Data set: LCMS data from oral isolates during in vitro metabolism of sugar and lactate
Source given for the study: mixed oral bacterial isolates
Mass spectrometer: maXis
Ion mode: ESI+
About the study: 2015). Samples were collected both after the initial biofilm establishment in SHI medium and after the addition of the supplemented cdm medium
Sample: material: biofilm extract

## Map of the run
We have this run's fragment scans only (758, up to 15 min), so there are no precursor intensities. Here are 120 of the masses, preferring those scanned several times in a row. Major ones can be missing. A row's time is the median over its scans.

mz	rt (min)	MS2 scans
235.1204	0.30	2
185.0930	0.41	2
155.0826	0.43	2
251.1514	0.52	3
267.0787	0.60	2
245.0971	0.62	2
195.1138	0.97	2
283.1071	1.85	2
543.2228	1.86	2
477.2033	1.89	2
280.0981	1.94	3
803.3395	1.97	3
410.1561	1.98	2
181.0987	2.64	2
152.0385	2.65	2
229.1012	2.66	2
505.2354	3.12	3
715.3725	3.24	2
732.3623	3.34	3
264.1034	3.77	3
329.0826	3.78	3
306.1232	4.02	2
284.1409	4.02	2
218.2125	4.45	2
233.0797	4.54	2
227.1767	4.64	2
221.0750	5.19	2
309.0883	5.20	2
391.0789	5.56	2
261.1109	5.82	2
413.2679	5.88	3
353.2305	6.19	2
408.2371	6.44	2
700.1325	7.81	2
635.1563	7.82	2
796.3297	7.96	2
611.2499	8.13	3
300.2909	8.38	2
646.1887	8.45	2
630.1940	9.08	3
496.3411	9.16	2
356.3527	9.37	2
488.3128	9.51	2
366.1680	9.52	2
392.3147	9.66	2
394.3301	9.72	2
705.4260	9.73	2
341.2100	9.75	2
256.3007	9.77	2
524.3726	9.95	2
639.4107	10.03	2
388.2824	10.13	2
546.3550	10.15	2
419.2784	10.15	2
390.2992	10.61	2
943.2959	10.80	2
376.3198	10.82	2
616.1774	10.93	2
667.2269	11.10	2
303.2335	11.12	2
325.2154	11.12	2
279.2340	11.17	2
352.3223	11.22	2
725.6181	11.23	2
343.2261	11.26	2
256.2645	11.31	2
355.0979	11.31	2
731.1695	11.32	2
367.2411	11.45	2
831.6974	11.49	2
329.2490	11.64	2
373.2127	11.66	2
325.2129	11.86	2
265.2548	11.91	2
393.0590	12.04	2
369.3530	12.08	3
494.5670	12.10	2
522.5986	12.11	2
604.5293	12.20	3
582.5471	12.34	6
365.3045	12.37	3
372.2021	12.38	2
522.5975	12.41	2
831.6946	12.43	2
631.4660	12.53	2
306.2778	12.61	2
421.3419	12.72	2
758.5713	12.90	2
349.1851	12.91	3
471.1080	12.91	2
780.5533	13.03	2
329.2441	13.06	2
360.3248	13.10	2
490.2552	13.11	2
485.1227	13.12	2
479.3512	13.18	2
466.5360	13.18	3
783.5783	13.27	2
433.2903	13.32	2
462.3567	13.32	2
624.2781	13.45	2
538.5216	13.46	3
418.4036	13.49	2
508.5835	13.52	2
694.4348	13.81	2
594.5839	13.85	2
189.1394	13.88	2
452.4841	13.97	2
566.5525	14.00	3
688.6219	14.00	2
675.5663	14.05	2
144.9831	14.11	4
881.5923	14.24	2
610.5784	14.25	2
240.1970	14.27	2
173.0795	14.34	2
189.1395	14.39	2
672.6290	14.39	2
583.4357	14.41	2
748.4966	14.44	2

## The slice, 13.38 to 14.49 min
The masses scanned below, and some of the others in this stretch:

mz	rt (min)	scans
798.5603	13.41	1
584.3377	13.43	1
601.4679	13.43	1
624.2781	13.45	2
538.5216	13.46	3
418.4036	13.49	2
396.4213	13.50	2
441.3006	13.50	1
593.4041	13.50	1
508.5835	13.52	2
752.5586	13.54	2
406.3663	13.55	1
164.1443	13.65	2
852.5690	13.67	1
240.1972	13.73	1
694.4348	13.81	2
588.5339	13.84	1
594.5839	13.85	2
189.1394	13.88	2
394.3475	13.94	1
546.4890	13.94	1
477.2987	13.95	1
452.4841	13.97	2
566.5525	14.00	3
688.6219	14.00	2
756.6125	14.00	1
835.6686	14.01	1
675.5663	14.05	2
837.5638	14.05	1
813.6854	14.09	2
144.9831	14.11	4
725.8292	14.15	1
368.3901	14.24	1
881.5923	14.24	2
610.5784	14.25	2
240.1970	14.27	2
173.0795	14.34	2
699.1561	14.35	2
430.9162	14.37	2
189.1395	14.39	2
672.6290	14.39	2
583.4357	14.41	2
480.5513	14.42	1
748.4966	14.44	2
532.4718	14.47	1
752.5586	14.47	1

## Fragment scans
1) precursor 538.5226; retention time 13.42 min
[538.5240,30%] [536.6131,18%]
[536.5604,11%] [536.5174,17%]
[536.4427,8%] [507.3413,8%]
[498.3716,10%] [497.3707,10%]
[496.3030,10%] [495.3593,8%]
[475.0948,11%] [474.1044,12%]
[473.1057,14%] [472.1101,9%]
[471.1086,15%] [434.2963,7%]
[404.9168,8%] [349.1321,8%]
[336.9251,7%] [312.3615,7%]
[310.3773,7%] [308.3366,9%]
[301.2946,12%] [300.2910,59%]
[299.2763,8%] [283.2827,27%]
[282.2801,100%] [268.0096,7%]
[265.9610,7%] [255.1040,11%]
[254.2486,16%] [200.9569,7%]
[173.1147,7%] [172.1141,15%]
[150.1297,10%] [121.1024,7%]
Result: Tentatively the lipid Cer 34:1;O2 (C34H67NO3, [M+H]+).

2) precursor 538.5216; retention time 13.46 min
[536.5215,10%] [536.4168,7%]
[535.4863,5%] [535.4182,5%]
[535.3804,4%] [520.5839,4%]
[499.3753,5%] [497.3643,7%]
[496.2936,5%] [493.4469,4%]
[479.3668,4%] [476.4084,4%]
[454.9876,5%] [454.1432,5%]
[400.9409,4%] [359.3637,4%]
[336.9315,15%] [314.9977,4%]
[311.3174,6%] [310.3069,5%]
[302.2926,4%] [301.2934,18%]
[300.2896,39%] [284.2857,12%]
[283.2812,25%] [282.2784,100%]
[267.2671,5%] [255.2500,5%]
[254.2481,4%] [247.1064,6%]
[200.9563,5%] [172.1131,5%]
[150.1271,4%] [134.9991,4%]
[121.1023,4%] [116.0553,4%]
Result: Tentatively the lipid Cer 34:1;O2 (C34H67NO3, [M+H]+).
Peak assignments:
  310.3069 C20H40NO+
  300.2896 C18H38NO2+
  282.2784 C18H36NO+
  267.2671 C18H35O+
  150.1271 C10H16N+
  121.1023 C9H13+

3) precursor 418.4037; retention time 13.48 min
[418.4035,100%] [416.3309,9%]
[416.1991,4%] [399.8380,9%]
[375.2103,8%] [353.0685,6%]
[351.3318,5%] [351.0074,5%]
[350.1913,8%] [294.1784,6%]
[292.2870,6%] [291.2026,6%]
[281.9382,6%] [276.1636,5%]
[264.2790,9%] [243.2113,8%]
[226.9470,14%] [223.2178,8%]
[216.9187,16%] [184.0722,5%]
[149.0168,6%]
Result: Ion formula probably C26H53NNaO+. This ion alone may not settle the call.

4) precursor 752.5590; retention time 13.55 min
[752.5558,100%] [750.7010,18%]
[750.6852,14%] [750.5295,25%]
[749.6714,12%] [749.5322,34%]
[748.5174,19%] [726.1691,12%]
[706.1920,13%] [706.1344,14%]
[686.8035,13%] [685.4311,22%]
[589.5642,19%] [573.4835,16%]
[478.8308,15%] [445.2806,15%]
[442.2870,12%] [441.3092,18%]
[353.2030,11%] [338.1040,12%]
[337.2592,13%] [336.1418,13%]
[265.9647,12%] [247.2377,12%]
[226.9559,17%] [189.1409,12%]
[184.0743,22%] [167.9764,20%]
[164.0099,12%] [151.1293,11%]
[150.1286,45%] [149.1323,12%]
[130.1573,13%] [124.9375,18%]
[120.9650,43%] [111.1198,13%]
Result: Composition C41H80NNaO7P+; not identified further. This ion alone may not settle the call.

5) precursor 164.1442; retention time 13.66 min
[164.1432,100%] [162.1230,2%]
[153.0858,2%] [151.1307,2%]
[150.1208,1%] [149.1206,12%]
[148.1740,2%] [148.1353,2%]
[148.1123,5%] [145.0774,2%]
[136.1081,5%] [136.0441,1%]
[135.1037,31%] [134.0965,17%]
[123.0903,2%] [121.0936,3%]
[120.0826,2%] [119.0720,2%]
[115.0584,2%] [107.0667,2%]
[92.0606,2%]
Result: Likely formula C11H17N ([M+H]+, ion C11H18N+). A better scan would help confirm this.
Peak assignments:
  164.1432 C11H18N+ (precursor)
  148.1123 C10H14N+ (loss of CH4)
  134.0965 C9H12N+ (loss of C2H6)

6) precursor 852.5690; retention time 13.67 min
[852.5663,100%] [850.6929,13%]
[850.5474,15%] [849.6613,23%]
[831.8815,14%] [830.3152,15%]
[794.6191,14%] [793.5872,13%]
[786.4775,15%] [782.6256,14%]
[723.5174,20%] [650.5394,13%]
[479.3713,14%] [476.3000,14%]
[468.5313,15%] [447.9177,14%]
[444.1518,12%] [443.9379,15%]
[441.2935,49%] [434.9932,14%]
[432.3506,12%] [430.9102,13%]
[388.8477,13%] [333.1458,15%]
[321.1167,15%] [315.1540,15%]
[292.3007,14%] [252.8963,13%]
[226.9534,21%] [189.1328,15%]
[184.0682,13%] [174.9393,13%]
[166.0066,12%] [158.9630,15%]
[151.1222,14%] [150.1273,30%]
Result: Ion formula probably C45H84NNaO10P+. This ion alone may not settle the call.

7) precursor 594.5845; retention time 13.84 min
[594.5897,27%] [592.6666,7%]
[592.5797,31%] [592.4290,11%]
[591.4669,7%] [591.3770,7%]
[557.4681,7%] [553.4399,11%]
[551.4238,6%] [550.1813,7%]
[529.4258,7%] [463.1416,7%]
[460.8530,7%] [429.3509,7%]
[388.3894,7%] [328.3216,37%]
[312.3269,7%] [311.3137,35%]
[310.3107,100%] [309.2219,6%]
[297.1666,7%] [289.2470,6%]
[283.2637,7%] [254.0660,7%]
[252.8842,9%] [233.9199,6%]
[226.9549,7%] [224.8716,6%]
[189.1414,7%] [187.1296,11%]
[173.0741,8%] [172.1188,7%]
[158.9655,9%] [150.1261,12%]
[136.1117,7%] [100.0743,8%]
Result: Ion formula probably C38H76NO3+.
Peak assignments:
  328.3216 C20H42NO2+
  312.3269 C20H42NO+
  310.3107 C20H40NO+
  283.2637 C18H35O2+
  150.1261 C10H16N+
  136.1117 C9H14N+
  100.0743 C5H10NO+

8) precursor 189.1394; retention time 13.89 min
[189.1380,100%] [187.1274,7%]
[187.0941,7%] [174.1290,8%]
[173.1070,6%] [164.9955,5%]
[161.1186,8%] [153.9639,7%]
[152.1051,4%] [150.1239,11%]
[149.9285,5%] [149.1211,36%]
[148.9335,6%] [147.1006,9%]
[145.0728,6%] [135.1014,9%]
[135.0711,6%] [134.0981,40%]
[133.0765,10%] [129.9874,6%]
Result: Composition C12H17N2+; not identified further. A better scan would help confirm this.

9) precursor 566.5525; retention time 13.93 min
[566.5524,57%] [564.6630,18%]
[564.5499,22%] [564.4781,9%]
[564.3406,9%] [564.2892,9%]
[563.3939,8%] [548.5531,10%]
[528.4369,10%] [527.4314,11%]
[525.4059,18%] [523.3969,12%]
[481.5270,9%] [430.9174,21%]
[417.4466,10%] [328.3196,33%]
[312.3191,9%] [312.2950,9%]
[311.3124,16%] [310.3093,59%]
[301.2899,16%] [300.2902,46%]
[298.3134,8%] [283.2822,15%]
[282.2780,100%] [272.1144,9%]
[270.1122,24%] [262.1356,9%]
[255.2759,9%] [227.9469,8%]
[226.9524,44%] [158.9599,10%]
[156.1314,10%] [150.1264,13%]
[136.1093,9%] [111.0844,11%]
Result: Ion formula probably C36H72NO3+.
Peak assignments:
  566.5524 C36H72NO3+ (precursor)
  417.4466 C30H57+
  328.3196 C20H42NO2+
  310.3093 C20H40NO+
  301.2899 C22H37+
  300.2902 C18H38NO2+
  298.3134 C19H40NO+
  282.2780 C18H36NO+
  150.1264 C10H16N+

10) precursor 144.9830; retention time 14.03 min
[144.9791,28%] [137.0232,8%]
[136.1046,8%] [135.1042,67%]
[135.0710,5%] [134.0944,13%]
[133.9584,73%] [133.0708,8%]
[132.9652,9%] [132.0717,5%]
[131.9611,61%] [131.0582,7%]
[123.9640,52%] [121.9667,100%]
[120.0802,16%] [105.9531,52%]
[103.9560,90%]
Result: Likely inorganic or metal-containing ion.

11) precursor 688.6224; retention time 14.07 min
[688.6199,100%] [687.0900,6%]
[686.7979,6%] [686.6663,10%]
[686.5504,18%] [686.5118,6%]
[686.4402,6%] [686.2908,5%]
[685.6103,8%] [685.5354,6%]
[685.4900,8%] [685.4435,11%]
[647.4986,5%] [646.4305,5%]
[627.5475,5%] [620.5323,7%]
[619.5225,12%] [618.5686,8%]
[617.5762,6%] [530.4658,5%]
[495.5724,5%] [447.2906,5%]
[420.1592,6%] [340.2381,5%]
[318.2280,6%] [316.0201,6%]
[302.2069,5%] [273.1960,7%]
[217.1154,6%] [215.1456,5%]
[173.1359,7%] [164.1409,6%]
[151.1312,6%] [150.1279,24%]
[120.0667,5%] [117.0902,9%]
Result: Ion formula probably C42H83NNaO4+. This ion alone may not settle the call.

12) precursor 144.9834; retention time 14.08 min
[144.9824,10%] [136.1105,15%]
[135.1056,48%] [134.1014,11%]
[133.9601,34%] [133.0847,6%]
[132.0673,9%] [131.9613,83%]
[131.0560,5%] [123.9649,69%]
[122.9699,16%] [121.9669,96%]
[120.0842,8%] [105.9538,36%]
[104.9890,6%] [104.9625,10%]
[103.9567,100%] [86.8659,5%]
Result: Likely inorganic or metal-containing ion.

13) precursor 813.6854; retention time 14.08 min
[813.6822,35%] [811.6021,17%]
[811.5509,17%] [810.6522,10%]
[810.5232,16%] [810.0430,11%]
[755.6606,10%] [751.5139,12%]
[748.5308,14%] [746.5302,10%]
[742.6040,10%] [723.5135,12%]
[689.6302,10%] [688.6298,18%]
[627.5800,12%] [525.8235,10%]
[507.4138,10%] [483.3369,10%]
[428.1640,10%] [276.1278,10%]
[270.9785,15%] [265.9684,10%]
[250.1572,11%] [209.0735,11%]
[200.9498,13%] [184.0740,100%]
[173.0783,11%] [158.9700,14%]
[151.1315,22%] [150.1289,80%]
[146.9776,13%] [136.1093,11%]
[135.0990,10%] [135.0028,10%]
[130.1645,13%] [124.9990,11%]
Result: Ion formula probably C47H94N2O6P+.

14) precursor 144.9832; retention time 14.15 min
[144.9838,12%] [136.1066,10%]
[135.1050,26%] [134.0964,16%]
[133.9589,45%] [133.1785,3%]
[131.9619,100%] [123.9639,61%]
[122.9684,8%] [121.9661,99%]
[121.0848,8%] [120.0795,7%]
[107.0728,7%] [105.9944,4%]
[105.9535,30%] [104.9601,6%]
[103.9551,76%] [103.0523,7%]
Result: Likely inorganic or metal-containing ion.

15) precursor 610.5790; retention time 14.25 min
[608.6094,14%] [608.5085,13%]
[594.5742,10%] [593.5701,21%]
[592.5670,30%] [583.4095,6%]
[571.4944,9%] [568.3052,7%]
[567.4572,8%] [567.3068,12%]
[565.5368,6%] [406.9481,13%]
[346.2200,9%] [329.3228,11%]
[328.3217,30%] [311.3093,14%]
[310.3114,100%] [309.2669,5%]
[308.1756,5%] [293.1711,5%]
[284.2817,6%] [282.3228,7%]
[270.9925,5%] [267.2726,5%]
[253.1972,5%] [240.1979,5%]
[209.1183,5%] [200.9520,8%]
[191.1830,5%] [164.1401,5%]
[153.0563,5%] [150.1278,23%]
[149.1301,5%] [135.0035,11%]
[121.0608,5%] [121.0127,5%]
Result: Likely formula C38H75NO4 ([M+H]+, ion C38H76NO4+).
Peak assignments:
  592.5670 C38H74NO3+ (loss of H2O)
  328.3217 C20H42NO2+
  310.3114 C20H40NO+
  253.1972 C19H25+
  240.1979 C14H26NO2+
  209.1183 C12H17O3+
  150.1278 C10H16N+

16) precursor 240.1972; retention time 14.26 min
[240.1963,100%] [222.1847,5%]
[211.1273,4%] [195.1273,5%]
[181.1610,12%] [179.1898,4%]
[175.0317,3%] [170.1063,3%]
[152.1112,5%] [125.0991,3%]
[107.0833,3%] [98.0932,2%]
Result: Ion formula probably C14H26NO2+. A better scan would help confirm this.

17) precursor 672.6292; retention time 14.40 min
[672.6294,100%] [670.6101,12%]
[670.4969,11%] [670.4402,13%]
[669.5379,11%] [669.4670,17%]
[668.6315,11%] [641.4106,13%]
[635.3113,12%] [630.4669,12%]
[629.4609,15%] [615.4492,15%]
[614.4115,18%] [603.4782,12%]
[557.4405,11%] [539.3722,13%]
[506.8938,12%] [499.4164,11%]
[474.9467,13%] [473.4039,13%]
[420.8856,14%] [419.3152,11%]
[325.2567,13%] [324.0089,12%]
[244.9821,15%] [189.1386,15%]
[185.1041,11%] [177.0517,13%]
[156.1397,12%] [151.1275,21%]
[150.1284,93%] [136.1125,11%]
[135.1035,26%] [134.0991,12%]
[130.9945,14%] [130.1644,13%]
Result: Composition C42H83NNaO3+; not identified further. This ion alone may not settle the call.

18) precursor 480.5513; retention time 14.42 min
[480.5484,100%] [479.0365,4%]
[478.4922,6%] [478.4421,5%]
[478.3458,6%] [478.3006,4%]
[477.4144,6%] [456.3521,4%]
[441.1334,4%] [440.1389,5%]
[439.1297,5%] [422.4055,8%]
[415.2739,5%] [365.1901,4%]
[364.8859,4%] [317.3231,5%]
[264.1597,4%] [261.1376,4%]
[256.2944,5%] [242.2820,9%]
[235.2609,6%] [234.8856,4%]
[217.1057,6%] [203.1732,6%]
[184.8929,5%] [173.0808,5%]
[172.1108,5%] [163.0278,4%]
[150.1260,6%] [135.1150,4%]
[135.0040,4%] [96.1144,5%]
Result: Ion formula probably C33H70N+.

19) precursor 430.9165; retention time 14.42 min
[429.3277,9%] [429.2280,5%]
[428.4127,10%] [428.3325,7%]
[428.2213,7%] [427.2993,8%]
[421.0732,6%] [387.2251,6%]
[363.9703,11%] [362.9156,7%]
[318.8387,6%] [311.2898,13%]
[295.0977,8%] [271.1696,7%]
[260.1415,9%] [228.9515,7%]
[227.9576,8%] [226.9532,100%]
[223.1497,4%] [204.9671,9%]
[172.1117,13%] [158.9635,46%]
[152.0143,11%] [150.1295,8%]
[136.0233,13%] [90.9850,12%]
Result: Likely salt cluster ion. A better scan would help confirm this.

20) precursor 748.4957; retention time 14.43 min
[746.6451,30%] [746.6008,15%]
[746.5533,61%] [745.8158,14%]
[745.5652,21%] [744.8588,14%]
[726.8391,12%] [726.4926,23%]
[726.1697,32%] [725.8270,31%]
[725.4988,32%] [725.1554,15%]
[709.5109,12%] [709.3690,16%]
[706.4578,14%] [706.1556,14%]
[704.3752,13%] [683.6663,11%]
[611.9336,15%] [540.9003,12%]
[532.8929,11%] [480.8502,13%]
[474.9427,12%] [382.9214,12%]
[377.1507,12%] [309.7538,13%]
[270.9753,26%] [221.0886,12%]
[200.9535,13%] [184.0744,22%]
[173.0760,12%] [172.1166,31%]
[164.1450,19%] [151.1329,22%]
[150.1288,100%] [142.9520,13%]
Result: Fragments with one fitting formula: 164.1450 C11H18N+, 150.1288 C10H16N+.

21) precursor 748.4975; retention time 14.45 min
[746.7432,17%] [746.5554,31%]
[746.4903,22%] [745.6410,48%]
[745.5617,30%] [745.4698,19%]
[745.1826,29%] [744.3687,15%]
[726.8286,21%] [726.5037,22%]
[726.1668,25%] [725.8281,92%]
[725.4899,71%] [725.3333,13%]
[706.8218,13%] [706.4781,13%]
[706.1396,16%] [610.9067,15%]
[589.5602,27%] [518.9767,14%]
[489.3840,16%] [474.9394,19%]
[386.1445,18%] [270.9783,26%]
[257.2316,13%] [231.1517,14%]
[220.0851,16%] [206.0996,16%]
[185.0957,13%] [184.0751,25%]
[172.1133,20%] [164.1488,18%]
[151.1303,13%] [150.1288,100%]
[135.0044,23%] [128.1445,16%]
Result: Tentatively the lipid PC 34:6;O (C42H72NO9P, [M+H-H2O]+). Some main peaks are unassigned, so the spectrum may be mixed.

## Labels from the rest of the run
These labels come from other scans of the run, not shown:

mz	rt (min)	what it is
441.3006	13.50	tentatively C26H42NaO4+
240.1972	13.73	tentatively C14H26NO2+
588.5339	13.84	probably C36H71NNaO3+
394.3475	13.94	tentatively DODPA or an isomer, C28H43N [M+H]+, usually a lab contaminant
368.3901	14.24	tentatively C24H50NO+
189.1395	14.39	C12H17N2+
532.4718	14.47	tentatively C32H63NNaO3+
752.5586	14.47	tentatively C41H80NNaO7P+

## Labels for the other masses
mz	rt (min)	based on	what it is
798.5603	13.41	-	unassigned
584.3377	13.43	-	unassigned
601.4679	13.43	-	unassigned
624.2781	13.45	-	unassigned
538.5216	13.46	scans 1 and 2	tentatively Cer 34:1;O2, C34H67NO3 [M+H]+
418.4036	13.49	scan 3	tentatively C26H53NNaO+
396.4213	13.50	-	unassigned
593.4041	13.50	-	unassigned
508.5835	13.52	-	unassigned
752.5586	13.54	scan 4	probably C41H80NNaO7P+
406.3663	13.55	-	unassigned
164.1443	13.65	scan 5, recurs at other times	probably C11H17N [M+H]+ (perhaps background, or a peak's tail)
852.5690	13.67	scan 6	tentatively C45H84NNaO10P+
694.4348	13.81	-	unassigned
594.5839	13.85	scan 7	tentatively C38H76NO3+
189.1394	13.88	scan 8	probably C12H17N2+
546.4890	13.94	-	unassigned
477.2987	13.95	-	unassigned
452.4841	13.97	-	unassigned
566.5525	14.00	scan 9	tentatively C36H72NO3+
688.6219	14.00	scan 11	tentatively C42H83NNaO4+
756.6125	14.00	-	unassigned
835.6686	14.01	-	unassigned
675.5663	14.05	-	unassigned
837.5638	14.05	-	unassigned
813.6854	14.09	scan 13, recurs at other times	tentatively C47H94N2O6P+ (perhaps background, or a peak's tail)
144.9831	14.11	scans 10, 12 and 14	probably an inorganic or metal-containing ion
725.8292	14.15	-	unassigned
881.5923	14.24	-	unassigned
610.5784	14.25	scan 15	probably C38H75NO4 [M+H]+
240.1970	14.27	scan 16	tentatively C14H26NO2+
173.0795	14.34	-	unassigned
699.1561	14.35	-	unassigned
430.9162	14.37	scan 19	probably a salt cluster ion
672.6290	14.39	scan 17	probably C42H83NNaO3+
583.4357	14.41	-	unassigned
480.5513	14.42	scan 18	tentatively C33H70N+
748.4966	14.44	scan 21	tentatively PC 34:6;O, C42H72NO9P [M+H-H2O]+ (the spectrum may be mixed)